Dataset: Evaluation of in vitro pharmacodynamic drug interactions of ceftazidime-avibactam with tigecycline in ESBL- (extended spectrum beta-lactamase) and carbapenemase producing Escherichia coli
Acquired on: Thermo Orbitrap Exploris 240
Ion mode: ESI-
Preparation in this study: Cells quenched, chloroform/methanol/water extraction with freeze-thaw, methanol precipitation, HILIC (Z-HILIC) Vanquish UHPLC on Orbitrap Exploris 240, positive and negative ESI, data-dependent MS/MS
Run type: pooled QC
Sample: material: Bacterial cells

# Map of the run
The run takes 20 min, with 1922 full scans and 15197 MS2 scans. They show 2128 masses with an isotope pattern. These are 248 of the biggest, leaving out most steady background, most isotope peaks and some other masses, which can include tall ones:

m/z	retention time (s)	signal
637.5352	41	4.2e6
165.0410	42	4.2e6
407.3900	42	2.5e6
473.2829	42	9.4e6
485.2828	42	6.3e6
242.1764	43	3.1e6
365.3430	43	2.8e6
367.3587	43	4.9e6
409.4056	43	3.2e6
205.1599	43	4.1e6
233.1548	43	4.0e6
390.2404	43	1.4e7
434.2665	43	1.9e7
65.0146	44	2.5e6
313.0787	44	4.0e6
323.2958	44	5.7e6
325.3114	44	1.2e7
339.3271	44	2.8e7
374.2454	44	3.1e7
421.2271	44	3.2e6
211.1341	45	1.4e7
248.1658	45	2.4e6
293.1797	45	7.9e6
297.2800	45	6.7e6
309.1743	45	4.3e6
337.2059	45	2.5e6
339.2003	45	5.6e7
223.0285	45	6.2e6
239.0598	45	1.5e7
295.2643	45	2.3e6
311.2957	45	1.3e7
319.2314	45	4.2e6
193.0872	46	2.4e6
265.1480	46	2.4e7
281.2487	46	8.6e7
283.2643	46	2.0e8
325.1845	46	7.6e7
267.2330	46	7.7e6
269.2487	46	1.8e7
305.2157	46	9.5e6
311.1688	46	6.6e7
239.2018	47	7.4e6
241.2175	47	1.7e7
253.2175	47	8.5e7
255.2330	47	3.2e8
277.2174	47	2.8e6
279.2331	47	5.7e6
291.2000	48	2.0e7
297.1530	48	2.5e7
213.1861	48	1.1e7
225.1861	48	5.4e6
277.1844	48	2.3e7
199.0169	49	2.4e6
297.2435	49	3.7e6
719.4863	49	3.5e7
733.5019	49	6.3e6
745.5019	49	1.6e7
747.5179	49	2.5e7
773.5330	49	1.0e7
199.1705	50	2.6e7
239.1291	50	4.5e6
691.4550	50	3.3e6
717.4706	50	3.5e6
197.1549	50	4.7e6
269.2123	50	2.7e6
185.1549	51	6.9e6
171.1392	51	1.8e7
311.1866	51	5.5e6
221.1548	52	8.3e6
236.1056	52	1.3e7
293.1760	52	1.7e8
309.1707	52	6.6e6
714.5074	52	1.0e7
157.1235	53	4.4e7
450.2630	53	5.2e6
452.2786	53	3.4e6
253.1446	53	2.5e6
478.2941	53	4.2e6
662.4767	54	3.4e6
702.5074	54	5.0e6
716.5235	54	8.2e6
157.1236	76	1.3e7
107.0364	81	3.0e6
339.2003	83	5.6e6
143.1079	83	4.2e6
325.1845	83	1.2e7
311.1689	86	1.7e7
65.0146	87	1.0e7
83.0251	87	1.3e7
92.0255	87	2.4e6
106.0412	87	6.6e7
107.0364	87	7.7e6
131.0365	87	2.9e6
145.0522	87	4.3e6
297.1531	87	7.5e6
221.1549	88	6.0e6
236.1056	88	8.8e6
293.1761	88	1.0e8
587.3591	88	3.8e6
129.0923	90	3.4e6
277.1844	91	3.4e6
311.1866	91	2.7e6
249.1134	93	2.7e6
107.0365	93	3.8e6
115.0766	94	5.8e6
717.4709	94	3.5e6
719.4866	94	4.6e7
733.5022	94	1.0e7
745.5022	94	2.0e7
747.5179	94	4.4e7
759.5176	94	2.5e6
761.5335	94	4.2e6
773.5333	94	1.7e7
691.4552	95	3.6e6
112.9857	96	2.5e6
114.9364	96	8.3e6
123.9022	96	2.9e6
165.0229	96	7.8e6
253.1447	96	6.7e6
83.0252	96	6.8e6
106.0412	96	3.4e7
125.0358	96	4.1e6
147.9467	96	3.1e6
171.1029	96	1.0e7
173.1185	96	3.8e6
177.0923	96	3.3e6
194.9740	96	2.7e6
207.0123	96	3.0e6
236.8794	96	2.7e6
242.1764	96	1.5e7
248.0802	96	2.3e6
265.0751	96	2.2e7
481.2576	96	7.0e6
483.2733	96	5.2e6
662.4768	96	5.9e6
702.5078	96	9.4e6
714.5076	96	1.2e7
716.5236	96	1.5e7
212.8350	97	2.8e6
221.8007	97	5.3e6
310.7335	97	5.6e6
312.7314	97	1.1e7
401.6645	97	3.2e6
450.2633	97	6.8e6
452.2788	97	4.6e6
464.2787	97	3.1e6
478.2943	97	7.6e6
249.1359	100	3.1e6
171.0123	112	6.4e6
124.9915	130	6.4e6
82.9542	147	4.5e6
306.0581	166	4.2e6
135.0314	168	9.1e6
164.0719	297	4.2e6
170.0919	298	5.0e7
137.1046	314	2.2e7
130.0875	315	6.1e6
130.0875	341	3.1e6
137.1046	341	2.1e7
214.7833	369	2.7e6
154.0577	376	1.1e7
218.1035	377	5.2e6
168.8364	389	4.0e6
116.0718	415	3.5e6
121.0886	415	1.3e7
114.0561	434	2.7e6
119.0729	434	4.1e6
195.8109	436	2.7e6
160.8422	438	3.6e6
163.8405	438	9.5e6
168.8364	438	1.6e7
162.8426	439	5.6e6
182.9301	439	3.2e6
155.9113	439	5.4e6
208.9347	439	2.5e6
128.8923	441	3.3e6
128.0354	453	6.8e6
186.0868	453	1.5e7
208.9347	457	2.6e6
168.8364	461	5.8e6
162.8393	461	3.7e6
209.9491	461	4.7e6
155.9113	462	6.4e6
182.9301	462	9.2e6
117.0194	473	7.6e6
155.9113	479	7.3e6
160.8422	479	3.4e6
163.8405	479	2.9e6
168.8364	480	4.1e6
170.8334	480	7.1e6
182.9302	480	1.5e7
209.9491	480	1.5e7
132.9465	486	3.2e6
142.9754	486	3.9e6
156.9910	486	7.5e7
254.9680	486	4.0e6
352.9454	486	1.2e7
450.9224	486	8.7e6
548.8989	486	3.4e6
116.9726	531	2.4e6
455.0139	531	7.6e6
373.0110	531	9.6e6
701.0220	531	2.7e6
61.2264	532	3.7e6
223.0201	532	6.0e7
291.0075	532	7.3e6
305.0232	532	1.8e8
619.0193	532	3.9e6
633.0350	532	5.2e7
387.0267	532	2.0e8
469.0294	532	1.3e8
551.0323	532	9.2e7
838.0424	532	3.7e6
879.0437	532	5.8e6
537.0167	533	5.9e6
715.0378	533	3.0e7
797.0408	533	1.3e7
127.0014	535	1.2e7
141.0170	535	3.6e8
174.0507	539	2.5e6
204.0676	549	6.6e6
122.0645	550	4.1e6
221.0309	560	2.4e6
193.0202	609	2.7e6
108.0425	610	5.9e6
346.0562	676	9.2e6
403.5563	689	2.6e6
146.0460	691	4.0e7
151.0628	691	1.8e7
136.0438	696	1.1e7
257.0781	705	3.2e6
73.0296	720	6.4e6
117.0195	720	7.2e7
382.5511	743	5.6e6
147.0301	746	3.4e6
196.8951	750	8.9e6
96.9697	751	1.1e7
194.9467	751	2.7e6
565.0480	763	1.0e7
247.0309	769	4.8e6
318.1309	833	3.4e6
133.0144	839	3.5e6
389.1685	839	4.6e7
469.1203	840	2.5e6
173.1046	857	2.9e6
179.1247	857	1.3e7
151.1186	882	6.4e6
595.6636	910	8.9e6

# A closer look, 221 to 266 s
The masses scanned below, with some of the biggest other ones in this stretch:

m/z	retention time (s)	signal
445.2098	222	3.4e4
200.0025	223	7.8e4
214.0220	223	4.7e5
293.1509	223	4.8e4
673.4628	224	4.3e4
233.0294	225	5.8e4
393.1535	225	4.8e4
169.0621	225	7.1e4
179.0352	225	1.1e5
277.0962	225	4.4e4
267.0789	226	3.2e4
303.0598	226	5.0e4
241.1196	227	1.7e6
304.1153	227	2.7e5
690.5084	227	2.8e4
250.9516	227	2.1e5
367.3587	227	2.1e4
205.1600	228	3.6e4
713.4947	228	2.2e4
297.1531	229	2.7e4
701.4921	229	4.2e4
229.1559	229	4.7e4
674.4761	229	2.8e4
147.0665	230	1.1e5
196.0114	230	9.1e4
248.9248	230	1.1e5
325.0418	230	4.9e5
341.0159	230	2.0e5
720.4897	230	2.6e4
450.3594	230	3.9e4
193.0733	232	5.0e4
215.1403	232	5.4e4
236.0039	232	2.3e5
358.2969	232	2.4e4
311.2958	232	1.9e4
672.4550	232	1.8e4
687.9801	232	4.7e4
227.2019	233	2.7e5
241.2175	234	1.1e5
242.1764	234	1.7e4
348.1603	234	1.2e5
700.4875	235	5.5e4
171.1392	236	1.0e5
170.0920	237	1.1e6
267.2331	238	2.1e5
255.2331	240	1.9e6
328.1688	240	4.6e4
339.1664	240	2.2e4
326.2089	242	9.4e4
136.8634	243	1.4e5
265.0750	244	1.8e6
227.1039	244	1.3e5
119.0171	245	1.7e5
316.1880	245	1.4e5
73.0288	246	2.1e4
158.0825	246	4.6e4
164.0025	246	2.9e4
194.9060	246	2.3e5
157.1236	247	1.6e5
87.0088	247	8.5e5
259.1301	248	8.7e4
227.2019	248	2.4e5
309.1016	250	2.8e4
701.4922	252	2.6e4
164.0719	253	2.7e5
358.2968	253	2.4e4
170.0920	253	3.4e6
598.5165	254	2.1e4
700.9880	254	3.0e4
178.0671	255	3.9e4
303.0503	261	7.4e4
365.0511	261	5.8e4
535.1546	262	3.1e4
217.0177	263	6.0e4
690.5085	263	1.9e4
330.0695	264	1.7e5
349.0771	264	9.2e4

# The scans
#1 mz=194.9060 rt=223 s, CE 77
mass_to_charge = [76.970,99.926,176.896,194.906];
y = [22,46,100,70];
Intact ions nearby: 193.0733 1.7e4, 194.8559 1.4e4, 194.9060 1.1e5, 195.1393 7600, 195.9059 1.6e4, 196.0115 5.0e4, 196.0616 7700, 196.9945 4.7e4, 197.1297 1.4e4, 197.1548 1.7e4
Likely inorganic or metal-containing ion.

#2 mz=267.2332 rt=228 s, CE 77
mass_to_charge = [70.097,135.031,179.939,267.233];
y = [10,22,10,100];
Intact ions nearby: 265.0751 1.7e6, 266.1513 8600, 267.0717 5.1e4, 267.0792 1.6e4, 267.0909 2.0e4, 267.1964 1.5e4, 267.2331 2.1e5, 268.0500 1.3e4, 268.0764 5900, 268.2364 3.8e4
Tentative composition C17H31O2-.

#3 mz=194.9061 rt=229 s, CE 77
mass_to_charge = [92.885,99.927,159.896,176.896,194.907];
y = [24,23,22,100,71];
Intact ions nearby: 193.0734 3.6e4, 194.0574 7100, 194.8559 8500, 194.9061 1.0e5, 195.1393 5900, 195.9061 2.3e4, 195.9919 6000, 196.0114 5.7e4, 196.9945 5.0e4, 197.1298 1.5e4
Likely inorganic or metal-containing ion.

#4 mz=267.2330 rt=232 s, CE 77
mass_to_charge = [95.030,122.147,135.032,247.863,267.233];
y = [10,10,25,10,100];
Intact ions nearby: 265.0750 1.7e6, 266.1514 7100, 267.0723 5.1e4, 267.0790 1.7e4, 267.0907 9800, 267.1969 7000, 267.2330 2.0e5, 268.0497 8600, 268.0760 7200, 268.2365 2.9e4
Tentative composition C17H31O2-.

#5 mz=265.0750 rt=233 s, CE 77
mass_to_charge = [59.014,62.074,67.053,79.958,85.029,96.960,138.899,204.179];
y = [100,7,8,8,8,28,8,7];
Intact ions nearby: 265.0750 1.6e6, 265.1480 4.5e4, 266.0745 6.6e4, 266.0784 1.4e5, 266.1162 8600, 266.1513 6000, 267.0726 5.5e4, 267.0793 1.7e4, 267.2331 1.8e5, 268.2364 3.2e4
Likely formula C10H18O6S ([M-H]-, ion C10H17O6S-). A better scan would help confirm this.
Peaks:
- 96.960 = HO4S-
- 85.029 = C4H5O2-
- 59.014 = C2H3O2-

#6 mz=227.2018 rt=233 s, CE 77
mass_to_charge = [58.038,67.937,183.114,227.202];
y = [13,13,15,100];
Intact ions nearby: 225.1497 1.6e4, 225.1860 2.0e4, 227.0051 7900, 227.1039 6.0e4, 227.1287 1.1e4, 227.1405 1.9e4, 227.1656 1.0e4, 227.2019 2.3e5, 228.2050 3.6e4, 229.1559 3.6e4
Ion formula C14H27O2-; adduct and structure open.

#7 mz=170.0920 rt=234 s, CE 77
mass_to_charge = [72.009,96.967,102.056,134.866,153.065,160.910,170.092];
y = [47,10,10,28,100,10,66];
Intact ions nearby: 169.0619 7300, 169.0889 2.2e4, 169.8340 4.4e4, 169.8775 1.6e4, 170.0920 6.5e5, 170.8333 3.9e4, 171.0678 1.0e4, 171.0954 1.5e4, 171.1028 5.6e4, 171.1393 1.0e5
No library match. No confident formula. Losses from the precursor: NH3 to 153.065.

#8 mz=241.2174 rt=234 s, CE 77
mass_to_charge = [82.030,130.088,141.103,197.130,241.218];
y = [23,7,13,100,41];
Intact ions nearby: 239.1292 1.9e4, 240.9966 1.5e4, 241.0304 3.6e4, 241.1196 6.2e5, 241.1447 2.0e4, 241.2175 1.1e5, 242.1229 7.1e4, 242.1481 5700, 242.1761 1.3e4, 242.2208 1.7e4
Tentative composition C15H29O2-. Some main peaks are unassigned, so the spectrum may be mixed. The spectrum may be mixed.

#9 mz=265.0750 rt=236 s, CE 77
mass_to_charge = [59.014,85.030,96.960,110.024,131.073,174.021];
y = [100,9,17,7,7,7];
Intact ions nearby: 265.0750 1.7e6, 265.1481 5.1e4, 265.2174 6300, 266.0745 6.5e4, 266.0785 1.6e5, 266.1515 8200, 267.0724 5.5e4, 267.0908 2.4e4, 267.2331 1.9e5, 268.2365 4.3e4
Tentative composition C10H17O6S-. A better scan would help confirm this.
Peaks:
- 96.960 = HO4S-
- 85.030 = C4H5O2-
- 59.014 = C2H3O2-

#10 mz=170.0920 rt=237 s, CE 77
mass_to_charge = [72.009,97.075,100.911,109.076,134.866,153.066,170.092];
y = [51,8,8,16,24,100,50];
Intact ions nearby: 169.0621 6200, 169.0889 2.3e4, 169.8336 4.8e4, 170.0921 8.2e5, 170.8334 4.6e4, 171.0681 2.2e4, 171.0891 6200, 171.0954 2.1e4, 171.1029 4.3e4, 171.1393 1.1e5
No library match. No confident formula. Losses from the precursor: NH3 to 153.066.

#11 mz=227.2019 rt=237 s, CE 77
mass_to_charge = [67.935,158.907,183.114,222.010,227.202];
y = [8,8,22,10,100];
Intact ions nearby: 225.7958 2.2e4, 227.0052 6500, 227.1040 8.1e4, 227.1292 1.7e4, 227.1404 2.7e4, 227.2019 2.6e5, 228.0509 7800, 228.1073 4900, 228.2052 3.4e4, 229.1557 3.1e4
Ion formula C14H27O2-; adduct and structure open.

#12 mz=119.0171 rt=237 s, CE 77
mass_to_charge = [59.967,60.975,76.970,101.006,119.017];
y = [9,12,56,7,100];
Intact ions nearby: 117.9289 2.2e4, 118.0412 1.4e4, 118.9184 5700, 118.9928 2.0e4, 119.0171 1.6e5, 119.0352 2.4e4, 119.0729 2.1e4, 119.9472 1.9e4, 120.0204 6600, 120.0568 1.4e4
Tentative composition C4H7O2S-. Likely class: Sulfonyls.
Peaks:
- 119.017 = C4H7O2S- precursor
- 101.006 = C4H5OS-
- 76.970 = CHO2S-
- 60.975 = CHOS-

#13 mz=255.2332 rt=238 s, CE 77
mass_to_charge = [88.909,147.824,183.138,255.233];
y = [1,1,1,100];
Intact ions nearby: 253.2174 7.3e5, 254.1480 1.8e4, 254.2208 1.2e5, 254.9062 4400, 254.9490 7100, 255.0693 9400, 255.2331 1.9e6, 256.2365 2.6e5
Ion formula C16H31O2-; adduct and structure open. Possibly formed in the source.

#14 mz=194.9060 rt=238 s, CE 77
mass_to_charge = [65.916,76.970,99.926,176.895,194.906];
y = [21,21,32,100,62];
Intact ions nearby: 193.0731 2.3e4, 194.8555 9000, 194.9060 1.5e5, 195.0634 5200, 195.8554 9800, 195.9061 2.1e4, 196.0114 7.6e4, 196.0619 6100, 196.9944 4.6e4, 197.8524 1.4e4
Likely inorganic or metal-containing ion.

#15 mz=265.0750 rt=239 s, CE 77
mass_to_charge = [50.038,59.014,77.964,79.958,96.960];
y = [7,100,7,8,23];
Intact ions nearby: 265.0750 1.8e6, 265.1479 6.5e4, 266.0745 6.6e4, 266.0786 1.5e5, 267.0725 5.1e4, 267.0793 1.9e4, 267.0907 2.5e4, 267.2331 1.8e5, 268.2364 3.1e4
Ion formula C10H17O6S-; adduct and structure open. A better scan would help confirm this.
Peaks:
- 96.960 = HO4S-
- 59.014 = C2H3O2-

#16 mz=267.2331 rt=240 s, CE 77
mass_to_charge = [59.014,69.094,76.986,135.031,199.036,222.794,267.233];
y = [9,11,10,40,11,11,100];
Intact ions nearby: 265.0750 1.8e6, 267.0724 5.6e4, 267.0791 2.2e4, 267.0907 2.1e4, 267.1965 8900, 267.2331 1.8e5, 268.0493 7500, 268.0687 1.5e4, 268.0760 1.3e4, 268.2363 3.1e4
Ion formula C17H31O2-; adduct and structure open. A better scan would help confirm this.

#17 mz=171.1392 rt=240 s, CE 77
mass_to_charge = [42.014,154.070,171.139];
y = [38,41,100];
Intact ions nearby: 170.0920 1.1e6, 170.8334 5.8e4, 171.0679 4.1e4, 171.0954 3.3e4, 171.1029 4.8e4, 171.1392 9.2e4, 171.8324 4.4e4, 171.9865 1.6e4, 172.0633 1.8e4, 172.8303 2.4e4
Ion formula C10H19O2-; adduct and structure open. A better scan would help confirm this. The spectrum may be mixed.

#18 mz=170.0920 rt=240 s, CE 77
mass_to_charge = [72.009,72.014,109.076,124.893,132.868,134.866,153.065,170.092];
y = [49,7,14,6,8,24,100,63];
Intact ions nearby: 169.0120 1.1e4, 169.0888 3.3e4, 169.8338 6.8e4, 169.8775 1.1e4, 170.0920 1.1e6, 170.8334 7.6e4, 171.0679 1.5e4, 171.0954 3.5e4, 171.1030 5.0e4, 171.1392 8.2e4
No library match. No confident formula. Losses from the precursor: NH3 to 153.065.

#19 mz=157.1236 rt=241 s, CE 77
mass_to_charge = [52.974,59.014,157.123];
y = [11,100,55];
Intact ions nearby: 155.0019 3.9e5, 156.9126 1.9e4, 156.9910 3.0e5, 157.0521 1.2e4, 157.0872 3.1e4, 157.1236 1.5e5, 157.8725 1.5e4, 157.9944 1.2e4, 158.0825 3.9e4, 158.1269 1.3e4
Likely formula C9H18O2 ([M-H]-, ion C9H17O2-). A better scan would help confirm this. The spectrum may be mixed.
Peaks:
- 157.123 = C9H17O2- precursor
- 59.014 = C2H3O2-
Candidates for C9H18O2 [M-H]-, with the chance of each:
- 0.26 Heptyl acetate, CCCCCCCOC(C)=O
- 0.74 not listed

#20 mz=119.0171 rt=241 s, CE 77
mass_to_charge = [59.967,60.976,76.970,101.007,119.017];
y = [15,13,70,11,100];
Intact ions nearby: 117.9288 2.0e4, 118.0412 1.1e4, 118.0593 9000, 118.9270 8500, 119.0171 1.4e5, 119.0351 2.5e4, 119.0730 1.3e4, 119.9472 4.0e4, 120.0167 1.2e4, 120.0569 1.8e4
Tentative composition C4H7O2S-. Likely class: Sulfonyls.
Peaks:
- 119.017 = C4H7O2S- precursor
- 101.007 = C4H5OS-
- 76.970 = CHO2S-
- 60.976 = CHOS-

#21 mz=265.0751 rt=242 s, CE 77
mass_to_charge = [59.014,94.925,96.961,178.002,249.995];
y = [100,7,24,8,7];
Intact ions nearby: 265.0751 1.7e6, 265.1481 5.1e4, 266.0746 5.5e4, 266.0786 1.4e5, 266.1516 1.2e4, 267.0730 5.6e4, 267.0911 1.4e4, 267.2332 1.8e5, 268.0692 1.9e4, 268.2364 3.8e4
Tentative composition C10H17O6S-.
Peaks:
- 96.961 = HO4S-
- 59.014 = C2H3O2-

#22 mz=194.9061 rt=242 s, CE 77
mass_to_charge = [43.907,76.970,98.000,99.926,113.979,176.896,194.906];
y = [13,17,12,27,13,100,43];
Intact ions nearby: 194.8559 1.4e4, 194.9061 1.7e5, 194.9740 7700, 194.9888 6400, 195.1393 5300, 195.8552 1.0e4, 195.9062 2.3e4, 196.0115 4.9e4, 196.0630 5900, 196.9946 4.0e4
Likely inorganic or metal-containing ion.

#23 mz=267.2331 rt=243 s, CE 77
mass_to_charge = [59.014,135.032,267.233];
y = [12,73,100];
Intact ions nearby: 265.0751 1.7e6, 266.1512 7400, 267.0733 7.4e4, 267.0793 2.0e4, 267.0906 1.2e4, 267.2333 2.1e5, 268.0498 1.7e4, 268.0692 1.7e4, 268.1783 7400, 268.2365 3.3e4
Tentative composition C17H31O2-. A better scan would help confirm this.

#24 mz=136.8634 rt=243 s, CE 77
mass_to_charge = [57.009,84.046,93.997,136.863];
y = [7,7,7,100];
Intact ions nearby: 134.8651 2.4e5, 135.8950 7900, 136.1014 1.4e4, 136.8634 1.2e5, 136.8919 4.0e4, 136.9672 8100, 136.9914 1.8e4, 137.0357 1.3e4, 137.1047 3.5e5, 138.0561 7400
Likely inorganic or metal-containing ion. A better scan would help confirm this. The spectrum may be mixed.

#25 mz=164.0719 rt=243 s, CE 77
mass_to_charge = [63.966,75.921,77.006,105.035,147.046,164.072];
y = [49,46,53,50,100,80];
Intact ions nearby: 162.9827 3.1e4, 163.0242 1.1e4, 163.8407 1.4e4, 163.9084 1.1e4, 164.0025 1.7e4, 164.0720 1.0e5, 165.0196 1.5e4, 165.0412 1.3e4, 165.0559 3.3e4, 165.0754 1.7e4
Likely formula C9H11NO2 ([M-H]-, ion C9H10NO2-).
Peaks:
- 164.072 = C9H10NO2- precursor
- 147.046 = C9H7O2-
- 105.035 = C7H5O-
Candidates for C9H11NO2 [M-H]-, with the chance of each:
- 0.14 4-[(Z)-1-aminoprop-1-enyl]benzene-1,3-diol, CC=C(N)c1ccc(O)cc1O
- 0.06 4-[(1R)-1-aminoprop-2-enyl]benzene-1,2-diol, C=CC(N)c1ccc(O)c(O)c1
- 0.05 2-amino-2,3-dihydro-1H-indene-4,6-diol, NC1Cc2cc(O)cc(O)c2C1
- 0.75 not listed

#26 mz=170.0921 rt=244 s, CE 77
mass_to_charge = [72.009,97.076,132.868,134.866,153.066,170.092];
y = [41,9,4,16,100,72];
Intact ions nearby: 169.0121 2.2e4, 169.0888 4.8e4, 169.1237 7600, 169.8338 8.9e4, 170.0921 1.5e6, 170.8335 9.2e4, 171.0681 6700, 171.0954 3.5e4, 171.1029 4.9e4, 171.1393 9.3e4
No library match. No confident formula. Losses from the precursor: NH3 to 153.066.

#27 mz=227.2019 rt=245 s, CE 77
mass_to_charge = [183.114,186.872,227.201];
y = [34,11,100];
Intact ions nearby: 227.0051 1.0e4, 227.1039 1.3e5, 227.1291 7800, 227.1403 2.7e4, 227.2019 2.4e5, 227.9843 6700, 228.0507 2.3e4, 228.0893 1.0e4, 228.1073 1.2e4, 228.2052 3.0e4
Ion formula C14H27O2-; adduct and structure open. A better scan would help confirm this.

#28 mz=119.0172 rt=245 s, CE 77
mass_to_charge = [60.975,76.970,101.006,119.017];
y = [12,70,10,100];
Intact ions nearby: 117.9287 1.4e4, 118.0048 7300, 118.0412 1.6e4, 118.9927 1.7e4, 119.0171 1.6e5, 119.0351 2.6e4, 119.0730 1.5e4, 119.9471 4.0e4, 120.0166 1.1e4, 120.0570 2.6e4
Tentative composition C4H7O2S-. Likely class: Sulfonyls.
Peaks:
- 119.017 = C4H7O2S- precursor
- 101.006 = C4H5OS-
- 76.970 = CHO2S-
- 60.975 = CHOS-

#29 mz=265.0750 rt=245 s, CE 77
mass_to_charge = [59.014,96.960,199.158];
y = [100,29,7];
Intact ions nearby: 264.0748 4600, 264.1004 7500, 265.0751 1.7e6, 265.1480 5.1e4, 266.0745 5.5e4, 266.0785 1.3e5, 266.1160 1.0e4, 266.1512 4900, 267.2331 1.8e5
Likely formula C10H18O6S ([M-H]-, ion C10H17O6S-).
Peaks:
- 96.960 = HO4S-
- 59.014 = C2H3O2-

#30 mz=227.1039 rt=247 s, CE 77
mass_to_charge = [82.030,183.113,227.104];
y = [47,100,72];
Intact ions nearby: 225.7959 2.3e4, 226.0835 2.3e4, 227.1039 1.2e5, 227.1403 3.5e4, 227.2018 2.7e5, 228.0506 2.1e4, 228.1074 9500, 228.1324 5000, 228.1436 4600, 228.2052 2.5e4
Likely formula C10H16N2O4 ([M-H]-, ion C10H15N2O4-).
Peaks:
- 227.104 = C10H15N2O4- precursor
- 183.113 = C9H15N2O2-
- 82.030 = C4H4NO-

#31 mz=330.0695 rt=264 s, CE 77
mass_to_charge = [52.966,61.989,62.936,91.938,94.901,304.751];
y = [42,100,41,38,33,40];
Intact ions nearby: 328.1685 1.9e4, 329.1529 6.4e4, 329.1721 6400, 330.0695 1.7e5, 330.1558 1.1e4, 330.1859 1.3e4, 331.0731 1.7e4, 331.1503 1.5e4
Likely inorganic or metal-containing ion.

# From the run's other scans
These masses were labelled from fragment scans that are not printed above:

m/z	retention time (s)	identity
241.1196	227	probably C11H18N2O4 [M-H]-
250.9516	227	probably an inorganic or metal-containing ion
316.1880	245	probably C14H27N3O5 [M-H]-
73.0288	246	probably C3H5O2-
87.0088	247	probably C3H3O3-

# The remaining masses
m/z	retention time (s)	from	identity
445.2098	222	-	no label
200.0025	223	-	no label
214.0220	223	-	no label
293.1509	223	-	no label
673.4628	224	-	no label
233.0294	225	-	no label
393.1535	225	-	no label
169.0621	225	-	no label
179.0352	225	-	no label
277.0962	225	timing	probably [M+Cl]- of the molecule that gives 241.1196 (C11H18N2O4)
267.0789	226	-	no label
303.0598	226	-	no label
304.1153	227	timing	probably [M+NO3]- of the molecule that gives 241.1196 (C11H18N2O4)
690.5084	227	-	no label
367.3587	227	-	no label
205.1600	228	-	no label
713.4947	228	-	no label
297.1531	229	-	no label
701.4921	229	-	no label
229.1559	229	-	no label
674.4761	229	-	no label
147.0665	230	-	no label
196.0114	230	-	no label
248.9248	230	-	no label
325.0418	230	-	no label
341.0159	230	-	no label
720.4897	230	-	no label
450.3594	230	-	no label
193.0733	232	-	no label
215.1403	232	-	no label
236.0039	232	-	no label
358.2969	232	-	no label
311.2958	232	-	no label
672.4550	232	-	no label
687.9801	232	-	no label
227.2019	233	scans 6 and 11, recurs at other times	probably C14H27O2- (perhaps background, or a peak's tail)
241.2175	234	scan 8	tentatively C15H29O2- (the spectrum may be mixed)
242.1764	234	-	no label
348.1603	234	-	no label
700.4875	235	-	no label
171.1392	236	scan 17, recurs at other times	probably C10H19O2- (the spectrum may be mixed) (perhaps background, or a peak's tail)
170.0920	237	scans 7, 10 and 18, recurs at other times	no label (perhaps background, or a peak's tail)
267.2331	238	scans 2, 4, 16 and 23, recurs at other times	tentatively C17H31O2- (perhaps background, or a peak's tail)
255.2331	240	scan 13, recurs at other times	probably C16H31O2- (perhaps background, or a peak's tail)
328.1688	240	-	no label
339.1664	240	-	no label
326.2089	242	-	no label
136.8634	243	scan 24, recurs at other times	probably an inorganic or metal-containing ion (perhaps background, or a peak's tail)
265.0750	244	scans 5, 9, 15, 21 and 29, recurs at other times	probably C10H18O6S [M-H]- (perhaps background, or a peak's tail)
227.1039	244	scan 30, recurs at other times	probably C10H16N2O4 [M-H]- (perhaps background, or a peak's tail)
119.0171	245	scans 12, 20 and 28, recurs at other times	tentatively C4H7O2S- (perhaps background, or a peak's tail)
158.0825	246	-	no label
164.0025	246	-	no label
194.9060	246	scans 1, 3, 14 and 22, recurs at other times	probably an inorganic or metal-containing ion (perhaps background, or a peak's tail)
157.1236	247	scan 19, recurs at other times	probably C9H18O2 [M-H]- (the spectrum may be mixed) (perhaps background, or a peak's tail)
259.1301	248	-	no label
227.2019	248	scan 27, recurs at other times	probably C14H27O2- (perhaps background, or a peak's tail)
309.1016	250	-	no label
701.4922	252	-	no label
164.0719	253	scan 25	probably C9H11NO2 [M-H]-
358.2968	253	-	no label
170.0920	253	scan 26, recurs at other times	no label (perhaps background, or a peak's tail)
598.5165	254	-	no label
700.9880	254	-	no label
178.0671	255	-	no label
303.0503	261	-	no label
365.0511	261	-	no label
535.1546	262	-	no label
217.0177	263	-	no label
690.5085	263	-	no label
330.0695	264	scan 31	probably an inorganic or metal-containing ion
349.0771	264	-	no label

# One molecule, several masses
- At 227 s, 3 masses probably come from one molecule, C11H18N2O4: 241.1196 [M-H]-, 277.0962 [M+Cl]- and 304.1153 [M+NO3]-.